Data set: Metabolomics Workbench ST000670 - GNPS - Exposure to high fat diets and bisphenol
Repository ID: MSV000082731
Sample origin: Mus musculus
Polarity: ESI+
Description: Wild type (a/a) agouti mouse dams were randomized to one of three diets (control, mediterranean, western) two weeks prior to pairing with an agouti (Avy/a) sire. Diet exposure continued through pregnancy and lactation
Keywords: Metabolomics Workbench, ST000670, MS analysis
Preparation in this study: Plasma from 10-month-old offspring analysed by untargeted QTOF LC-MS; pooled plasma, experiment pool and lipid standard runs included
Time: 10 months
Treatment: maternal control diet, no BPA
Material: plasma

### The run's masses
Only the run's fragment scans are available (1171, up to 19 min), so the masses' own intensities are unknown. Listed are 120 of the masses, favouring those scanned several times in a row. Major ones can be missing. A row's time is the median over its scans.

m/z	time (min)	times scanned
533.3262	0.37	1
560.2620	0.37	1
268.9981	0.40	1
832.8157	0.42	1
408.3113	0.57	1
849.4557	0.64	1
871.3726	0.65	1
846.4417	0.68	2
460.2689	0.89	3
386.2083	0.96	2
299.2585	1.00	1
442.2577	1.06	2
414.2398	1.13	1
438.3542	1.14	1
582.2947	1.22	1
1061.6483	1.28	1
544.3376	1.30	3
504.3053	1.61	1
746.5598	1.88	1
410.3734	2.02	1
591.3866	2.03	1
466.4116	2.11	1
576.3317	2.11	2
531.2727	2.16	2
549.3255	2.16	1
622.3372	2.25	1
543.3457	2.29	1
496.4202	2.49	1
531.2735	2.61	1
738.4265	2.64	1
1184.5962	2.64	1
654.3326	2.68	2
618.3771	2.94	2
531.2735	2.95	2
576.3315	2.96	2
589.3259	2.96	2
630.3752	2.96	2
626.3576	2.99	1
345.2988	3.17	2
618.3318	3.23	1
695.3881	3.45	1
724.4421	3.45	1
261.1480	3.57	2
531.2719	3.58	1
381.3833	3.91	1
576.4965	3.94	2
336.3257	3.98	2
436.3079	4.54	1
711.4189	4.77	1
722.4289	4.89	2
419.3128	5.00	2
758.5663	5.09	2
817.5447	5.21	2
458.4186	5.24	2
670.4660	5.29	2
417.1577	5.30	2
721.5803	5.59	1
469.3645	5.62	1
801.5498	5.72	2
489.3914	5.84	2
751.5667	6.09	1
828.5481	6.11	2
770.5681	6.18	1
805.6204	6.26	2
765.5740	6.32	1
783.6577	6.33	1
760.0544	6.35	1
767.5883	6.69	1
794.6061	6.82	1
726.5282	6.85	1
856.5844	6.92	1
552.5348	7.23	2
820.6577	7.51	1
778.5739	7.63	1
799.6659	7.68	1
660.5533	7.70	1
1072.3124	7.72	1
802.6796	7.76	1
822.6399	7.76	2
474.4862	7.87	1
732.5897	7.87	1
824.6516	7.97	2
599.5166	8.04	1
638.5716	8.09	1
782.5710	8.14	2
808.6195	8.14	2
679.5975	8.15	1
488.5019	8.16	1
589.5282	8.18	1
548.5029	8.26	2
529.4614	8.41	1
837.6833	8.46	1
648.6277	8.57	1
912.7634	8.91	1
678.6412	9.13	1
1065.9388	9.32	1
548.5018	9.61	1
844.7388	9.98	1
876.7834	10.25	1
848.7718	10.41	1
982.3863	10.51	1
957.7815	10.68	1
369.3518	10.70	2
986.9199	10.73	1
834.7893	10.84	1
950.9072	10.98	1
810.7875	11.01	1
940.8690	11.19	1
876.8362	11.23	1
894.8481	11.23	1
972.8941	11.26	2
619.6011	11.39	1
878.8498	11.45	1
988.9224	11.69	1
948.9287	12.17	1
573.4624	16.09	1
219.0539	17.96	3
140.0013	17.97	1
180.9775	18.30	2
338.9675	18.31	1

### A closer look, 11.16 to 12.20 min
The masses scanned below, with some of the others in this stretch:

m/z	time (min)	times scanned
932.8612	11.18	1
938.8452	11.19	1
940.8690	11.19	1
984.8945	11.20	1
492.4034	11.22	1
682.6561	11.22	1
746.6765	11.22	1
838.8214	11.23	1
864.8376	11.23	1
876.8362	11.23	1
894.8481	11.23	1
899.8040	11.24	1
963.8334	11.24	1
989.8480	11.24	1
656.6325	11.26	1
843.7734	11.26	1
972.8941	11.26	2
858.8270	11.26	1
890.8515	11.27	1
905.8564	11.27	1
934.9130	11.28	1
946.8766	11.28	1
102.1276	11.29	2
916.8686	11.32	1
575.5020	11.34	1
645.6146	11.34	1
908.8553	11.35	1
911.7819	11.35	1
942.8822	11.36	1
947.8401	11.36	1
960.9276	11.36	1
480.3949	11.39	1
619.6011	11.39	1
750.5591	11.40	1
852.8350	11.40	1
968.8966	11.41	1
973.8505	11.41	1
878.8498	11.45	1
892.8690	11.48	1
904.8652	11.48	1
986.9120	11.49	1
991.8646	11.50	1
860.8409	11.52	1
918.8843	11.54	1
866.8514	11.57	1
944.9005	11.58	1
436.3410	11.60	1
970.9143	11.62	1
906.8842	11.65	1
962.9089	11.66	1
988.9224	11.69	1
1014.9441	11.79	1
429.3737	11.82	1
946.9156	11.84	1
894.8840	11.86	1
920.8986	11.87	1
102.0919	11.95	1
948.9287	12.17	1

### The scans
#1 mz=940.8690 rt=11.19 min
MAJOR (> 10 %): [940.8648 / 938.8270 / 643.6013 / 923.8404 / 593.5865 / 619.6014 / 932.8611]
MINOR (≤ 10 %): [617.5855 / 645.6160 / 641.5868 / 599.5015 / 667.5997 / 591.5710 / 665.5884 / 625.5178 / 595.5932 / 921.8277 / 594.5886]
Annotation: Ion formula probably C61H114NO5+. Likely class: Glycerolipids.
Peak assignments:
- 591.5710: C39H75O3+
- 593.5865: C39H77O3+
- 599.5015: C39H67O4+
- 617.5855: C41H77O3+
- 619.6014: C41H79O3+
- 641.5868: C43H77O3+
- 643.6013: C43H79O3+
- 645.6160: C43H81O3+
- 667.5997: C45H79O3+
- 923.8404: C61H111O5+
- 940.8648: C61H114NO5+ precursor

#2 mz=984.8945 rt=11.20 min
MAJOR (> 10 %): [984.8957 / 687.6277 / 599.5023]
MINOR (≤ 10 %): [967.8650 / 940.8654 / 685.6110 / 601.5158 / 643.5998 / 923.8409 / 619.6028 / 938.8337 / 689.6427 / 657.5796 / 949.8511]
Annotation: [M+NH4]+ of TG 60:4, C63H114O6 (rule-based lipid annotation). Sum composition; the individual chains are not resolved.
Peak assignments:
- 599.5023: C39H67O4+
- 601.5158: C39H69O4+
- 619.6028: C41H79O3+
- 643.5998: C43H79O3+
- 685.6110: C45H81O4+
- 687.6277: C45H83O4+
- 923.8409: C61H111O5+
- 940.8654: C61H114NO5+
- 967.8650: C63H115O6+
- 984.8957: C63H118NO6+ precursor

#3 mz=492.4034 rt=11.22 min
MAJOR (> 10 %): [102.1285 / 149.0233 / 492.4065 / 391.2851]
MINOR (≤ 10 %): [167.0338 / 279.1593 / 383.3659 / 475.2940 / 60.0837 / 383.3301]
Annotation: Ion formula probably C30H54NO4+. This scan alone may not settle the call.
Peak assignments:
- 149.0233: C8H5O3+
- 167.0338: C8H7O4+
- 279.1593: C16H23O4+
- 391.2851: C24H39O4+
- 492.4065: C30H54NO4+ precursor

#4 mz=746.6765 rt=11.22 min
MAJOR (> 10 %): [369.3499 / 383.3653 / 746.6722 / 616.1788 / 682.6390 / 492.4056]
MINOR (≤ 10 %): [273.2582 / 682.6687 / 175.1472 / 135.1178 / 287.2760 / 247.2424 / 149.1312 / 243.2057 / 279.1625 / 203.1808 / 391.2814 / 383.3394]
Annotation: Lipid: CE 24:4 (C51H84O2, [M+NH4]+). The chain is known only by its carbons and double bonds.
Peak assignments:
- 175.1472: C13H19+
- 247.2424: C18H31+
- 273.2582: C20H33+
- 369.3499: C27H45+
- 383.3653: C28H47+
- 682.6390: C50H82+•
- 746.6722: C51H88NO2+ precursor

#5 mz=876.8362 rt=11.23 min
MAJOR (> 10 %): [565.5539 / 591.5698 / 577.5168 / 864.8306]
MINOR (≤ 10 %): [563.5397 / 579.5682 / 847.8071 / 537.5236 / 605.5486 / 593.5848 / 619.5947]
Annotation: Likely formula C56H106O5 ([M+NH4]+, ion C56H110NO5+). Likely class: Glycerolipids.
Peak assignments:
- 563.5397: C37H71O3+
- 565.5539: C37H73O3+
- 577.5168: C37H69O4+
- 579.5682: C38H75O3+
- 591.5698: C39H75O3+
- 847.8071: C55H107O5+

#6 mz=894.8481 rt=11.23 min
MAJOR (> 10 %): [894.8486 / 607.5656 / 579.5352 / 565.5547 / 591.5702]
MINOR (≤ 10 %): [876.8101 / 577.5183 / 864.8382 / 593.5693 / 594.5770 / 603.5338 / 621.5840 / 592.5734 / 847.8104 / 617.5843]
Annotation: [M+NH4]+ of TG 53:0, C56H108O6 (rule-based lipid annotation).
Peak assignments:
- 565.5547: C37H73O3+
- 579.5352: C37H71O4+
- 591.5702: C39H75O3+
- 607.5656: C39H75O4+
- 864.8382: C55H110NO5+
- 894.8486: C56H112NO6+ precursor

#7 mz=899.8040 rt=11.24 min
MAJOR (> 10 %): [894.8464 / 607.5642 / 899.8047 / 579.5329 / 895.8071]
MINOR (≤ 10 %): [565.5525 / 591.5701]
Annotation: Elutes with scan 6, and together they fit one molecule, C56H108O6, as [M+NH4]+ there and [M+Na]+ here. So this ion is probably C56H108NaO6+.
Peak assignments:
- 565.5525: C37H73O3+
- 899.8047: C56H108NaO6+ precursor

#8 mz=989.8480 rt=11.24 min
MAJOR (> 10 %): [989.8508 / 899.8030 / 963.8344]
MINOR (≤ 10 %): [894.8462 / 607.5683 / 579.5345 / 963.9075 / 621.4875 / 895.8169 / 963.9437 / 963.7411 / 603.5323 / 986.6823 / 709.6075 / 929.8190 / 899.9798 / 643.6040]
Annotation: Elutes with scan 2, and together they fit one molecule, C63H114O6, as [M+NH4]+ there and [M+Na]+ here. That would make the ion C63H114NaO6+.
Peak assignments:
- 607.5683: C39H75O4+
- 621.4875: C39H66NaO4+
- 989.8508: C63H114NaO6+ precursor

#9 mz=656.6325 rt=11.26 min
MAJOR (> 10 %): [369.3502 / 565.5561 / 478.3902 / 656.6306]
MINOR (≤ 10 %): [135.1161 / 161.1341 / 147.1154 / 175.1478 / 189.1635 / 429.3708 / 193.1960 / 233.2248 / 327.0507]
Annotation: Composition C44H82NO2+; not identified further. Likely class: Steroids and steroid derivatives.
Peak assignments:
- 135.1161: C10H15+
- 369.3502: C27H45+
- 565.5561: C40H71N+•
- 656.6306: C44H82NO2+ precursor

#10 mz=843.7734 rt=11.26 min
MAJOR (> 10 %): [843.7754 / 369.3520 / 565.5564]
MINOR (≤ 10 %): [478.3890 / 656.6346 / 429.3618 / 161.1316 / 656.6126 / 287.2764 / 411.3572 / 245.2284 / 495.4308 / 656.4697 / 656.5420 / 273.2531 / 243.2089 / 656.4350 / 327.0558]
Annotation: Ion formula probably C53H104NaO5+.
Peak assignments:
- 161.1316: C12H17+
- 369.3520: C27H45+
- 565.5564: C37H73O3+
- 843.7754: C53H104NaO5+ precursor

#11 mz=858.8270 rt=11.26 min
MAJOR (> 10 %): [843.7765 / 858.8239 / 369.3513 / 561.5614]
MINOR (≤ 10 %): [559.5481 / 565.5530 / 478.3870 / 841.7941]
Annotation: Composition C56H108NO4+; not identified further. This ion alone may not settle the call. Some main peaks are unassigned, so the spectrum may be mixed.

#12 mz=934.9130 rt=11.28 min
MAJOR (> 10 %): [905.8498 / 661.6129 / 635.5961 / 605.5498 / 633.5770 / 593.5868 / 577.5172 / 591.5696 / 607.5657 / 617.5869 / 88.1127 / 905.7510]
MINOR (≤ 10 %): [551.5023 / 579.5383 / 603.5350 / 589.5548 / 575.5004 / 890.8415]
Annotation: Ion formula probably C60H120NO5+.

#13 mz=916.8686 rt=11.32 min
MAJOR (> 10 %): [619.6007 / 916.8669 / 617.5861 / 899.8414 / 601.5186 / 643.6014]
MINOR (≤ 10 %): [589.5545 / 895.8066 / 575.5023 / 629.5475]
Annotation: Ion formula probably C59H114NO5+.
Peak assignments:
- 589.5545: C39H73O3+
- 617.5861: C41H77O3+
- 619.6007: C41H79O3+
- 643.6014: C43H79O3+
- 899.8414: C59H111O5+
- 916.8669: C59H114NO5+ precursor

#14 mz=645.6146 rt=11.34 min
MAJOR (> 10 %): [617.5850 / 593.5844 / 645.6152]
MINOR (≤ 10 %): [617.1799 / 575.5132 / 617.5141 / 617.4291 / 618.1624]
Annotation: Likely inorganic or metal-containing ion.

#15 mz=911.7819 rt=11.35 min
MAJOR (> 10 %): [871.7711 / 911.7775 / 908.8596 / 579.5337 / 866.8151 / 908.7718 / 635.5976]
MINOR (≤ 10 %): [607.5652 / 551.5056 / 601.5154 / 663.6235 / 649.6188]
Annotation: Ion formula probably C57H108KO5+. This ion alone may not settle the call. Some main peaks are unassigned, so the spectrum may be mixed.

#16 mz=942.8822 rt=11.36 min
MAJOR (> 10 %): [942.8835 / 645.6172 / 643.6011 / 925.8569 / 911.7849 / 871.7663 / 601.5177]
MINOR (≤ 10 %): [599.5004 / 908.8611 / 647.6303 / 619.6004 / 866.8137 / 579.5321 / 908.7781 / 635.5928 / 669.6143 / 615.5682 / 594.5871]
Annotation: Ion formula probably C61H116NO5+.
Peak assignments:
- 601.5177: C39H69O4+
- 643.6011: C43H79O3+
- 645.6172: C43H81O3+
- 647.6303: C43H83O3+
- 925.8569: C61H113O5+
- 942.8835: C61H116NO5+ precursor

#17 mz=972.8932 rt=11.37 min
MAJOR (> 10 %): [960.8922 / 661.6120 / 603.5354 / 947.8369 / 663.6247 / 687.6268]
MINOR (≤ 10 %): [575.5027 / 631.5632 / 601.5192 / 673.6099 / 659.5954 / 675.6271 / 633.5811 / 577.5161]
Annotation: Ion formula probably C62H118NO6+. Likely class: Glycerolipids.
Peak assignments:
- 575.5027: C37H67O4+
- 601.5192: C39H69O4+
- 603.5354: C39H71O4+
- 631.5632: C41H75O4+
- 659.5954: C43H79O4+
- 661.6120: C43H81O4+
- 663.6247: C43H83O4+
- 673.6099: C44H81O4+
- 675.6271: C44H83O4+
- 687.6268: C45H83O4+

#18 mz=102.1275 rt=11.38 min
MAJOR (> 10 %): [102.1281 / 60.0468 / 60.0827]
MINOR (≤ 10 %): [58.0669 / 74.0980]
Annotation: Ion formula probably C6H16N+.

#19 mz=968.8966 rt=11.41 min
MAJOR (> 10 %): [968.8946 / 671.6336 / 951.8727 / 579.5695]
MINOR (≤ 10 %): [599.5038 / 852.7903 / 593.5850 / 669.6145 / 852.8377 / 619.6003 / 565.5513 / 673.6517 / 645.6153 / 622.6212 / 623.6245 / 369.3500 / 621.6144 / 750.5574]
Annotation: Ion formula probably C63H118NO5+. This ion alone may not settle the call.
Peak assignments:
- 369.3500: C27H45+
- 579.5695: C38H75O3+
- 593.5850: C39H77O3+
- 599.5038: C39H67O4+
- 619.6003: C41H79O3+
- 645.6153: C43H81O3+
- 669.6145: C45H81O3+
- 671.6336: C45H83O3+
- 673.6517: C45H85O3+
- 852.7903: C60H102NO+
- 852.8377: C54H110NO5+
- 951.8727: C63H115O5+
- 968.8946: C63H118NO5+ precursor

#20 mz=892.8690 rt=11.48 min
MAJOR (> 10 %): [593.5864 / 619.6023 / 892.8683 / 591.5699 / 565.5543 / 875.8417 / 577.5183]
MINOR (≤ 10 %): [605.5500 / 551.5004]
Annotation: Composition C57H114NO5+; not identified further. Likely class: Glycerolipids.
Peak assignments:
- 565.5543: C37H73O3+
- 591.5699: C39H75O3+
- 593.5864: C39H77O3+
- 619.6023: C41H79O3+
- 875.8417: C57H111O5+
- 892.8683: C57H114NO5+ precursor

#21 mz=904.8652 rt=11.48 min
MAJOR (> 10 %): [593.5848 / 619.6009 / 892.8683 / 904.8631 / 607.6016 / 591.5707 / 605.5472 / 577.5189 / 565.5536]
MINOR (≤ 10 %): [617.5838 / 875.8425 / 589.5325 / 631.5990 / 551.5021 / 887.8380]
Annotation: Ion formula probably C58H114NO5+.
Peak assignments:
- 565.5536: C37H73O3+
- 577.5189: C37H69O4+
- 591.5707: C39H75O3+
- 593.5848: C39H77O3+
- 605.5472: C39H73O4+
- 607.6016: C40H79O3+
- 617.5838: C41H77O3+
- 619.6009: C41H79O3+
- 631.5990: C42H79O3+
- 875.8425: C57H111O5+
- 904.8631: C58H114NO5+ precursor

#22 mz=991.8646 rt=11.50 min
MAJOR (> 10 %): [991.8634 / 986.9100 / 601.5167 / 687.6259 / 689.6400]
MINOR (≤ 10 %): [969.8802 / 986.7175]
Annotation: Ion formula probably C63H116NaO6+.

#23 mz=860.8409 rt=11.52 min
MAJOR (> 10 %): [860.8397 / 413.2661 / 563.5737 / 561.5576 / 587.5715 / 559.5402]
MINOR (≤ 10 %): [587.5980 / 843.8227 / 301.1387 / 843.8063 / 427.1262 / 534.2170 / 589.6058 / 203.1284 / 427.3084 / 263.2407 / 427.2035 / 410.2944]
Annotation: Ion formula probably C56H110NO4+.

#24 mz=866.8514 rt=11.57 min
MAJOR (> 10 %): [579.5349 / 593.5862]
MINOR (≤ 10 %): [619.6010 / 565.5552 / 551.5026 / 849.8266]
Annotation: Ion formula probably C55H112NO5+.

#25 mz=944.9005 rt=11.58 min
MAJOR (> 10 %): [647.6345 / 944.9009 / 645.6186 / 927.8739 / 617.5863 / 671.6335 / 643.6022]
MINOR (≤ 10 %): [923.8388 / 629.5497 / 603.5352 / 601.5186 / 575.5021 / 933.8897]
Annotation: Ion formula probably C61H118NO5+.
Peak assignments:
- 575.5021: C37H67O4+
- 603.5352: C39H71O4+
- 617.5863: C41H77O3+
- 643.6022: C43H79O3+
- 645.6186: C43H81O3+
- 647.6345: C43H83O3+
- 671.6335: C45H83O3+
- 927.8739: C61H115O5+
- 944.9009: C61H118NO5+ precursor

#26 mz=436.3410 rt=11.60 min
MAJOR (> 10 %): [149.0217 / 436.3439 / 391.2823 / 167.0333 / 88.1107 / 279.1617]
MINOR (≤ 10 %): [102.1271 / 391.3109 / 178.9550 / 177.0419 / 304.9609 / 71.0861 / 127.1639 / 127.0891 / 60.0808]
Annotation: Ion formula probably C26H46NO4+. This scan alone may not settle the call.

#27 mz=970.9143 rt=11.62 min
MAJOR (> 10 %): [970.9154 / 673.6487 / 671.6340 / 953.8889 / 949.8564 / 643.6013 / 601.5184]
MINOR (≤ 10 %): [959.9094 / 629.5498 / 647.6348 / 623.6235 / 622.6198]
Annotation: Ion formula probably C63H120NO5+. This ion alone may not settle the call.
Peak assignments:
- 601.5184: C39H69O4+
- 629.5498: C41H73O4+
- 643.6013: C43H79O3+
- 671.6340: C45H83O3+
- 673.6487: C45H85O3+
- 953.8889: C63H117O5+
- 970.9154: C63H120NO5+ precursor

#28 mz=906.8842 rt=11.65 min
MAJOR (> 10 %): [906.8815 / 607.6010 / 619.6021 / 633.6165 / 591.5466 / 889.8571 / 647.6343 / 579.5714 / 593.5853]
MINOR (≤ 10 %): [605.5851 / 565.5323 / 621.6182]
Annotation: Ion formula probably C58H116NO5+.
Peak assignments:
- 579.5714: C38H75O3+
- 593.5853: C39H77O3+
- 605.5851: C40H77O3+
- 607.6010: C40H79O3+
- 619.6021: C41H79O3+
- 633.6165: C42H81O3+
- 647.6343: C43H83O3+
- 889.8571: C58H113O5+
- 906.8815: C58H116NO5+ precursor

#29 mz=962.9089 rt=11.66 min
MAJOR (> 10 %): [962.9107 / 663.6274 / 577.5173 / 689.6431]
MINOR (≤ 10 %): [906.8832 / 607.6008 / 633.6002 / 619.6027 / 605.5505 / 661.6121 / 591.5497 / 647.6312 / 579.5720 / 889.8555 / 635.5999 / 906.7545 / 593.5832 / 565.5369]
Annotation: Composition C61H120NO6+; not identified further. Likely class: Glycerolipids.
Peak assignments:
- 577.5173: C37H69O4+
- 579.5720: C38H75O3+
- 593.5832: C39H77O3+
- 605.5505: C39H73O4+
- 607.6008: C40H79O3+
- 619.6027: C41H79O3+
- 635.5999: C41H79O4+
- 647.6312: C43H83O3+
- 661.6121: C43H81O4+
- 663.6274: C43H83O4+
- 689.6431: C45H85O4+
- 889.8555: C58H113O5+
- 906.8832: C58H116NO5+
- 962.9107: C61H120NO6+ precursor

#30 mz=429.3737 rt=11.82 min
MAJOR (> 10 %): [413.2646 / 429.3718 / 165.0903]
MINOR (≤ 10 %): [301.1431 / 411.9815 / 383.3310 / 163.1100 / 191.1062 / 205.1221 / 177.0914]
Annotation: Ion formula probably C29H49O2+. This spectrum alone may not be enough to confirm it. Some main peaks are unassigned, so the spectrum may be mixed.

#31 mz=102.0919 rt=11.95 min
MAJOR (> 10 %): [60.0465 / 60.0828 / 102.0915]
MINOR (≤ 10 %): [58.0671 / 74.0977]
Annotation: Ion formula probably C5H12NO+.

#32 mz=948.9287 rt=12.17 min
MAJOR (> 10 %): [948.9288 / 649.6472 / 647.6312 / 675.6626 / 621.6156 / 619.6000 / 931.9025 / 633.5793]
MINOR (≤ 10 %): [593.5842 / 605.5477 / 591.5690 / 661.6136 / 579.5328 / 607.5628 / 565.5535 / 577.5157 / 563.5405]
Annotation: Ion formula probably C61H122NO5+.
Peak assignments:
- 579.5328: C37H71O4+
- 591.5690: C39H75O3+
- 593.5842: C39H77O3+
- 607.5628: C39H75O4+
- 619.6000: C41H79O3+
- 621.6156: C41H81O3+
- 647.6312: C43H83O3+
- 649.6472: C43H85O3+
- 675.6626: C45H87O3+
- 931.9025: C61H119O5+
- 948.9288: C61H122NO5+ precursor

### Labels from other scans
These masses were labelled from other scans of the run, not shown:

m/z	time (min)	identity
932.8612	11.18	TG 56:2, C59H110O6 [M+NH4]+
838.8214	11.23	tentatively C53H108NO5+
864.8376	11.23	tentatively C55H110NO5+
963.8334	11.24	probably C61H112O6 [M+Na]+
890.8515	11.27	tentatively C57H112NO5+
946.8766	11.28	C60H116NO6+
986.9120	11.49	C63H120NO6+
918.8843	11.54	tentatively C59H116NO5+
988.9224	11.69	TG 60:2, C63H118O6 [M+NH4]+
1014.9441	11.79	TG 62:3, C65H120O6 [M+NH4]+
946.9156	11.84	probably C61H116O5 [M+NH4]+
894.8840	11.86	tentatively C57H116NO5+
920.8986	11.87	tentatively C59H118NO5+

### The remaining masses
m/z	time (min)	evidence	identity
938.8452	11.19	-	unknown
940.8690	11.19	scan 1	tentatively C61H114NO5+
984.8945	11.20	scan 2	TG 60:4, C63H114O6 [M+NH4]+
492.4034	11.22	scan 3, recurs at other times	tentatively C30H54NO4+ (perhaps background, or a peak's tail)
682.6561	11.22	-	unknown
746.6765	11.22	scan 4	CE 24:4, C51H84O2 [M+NH4]+
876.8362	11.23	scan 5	probably C56H106O5 [M+NH4]+
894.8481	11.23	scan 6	TG 53:0, C56H108O6 [M+NH4]+
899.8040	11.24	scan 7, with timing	probably [M+Na]+ of the molecule that gives 894.8481 (TG 53:0)
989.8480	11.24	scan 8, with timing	probably [M+Na]+ of the molecule that gives 984.8945 (TG 60:4)
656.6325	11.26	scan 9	C44H82NO2+
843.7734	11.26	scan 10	tentatively C53H104NaO5+
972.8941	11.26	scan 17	tentatively C62H118NO6+
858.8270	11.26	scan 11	probably C56H108NO4+ (the spectrum may be mixed)
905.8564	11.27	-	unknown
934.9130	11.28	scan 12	tentatively C60H120NO5+
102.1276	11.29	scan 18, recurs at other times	tentatively C6H16N+ (perhaps background, or a peak's tail)
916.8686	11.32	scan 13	tentatively C59H114NO5+
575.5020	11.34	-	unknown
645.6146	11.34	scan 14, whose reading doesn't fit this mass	unknown
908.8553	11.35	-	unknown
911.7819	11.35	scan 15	tentatively C57H108KO5+ (the spectrum may be mixed)
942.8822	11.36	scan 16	tentatively C61H116NO5+
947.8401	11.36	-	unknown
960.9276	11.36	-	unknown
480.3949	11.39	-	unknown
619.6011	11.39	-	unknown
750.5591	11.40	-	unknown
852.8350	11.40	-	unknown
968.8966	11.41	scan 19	tentatively C63H118NO5+
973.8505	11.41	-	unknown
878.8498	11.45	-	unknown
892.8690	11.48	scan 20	C57H114NO5+
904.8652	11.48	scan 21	tentatively C58H114NO5+
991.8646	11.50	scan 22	tentatively C63H116NaO6+
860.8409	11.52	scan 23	tentatively C56H110NO4+
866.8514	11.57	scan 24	tentatively C55H112NO5+
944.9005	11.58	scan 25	tentatively C61H118NO5+
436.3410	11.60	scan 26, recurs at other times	tentatively C26H46NO4+ (perhaps background, or a peak's tail)
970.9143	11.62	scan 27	tentatively C63H120NO5+
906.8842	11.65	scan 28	tentatively C58H116NO5+
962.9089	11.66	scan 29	C61H120NO6+
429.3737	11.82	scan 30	tentatively C29H49O2+ (the spectrum may be mixed)
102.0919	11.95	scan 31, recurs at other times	tentatively C5H12NO+ (perhaps background, or a peak's tail)
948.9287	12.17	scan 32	tentatively C61H122NO5+

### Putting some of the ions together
- At 11.20 min, 2 masses probably come from one molecule, TG 60:4 (C63H114O6): 984.8945 [M+NH4]+ and 989.8480 [M+Na]+.
- At 11.23 min, 2 masses probably come from one molecule, TG 53:0 (C56H108O6): 894.8481 [M+NH4]+ and 899.8040 [M+Na]+.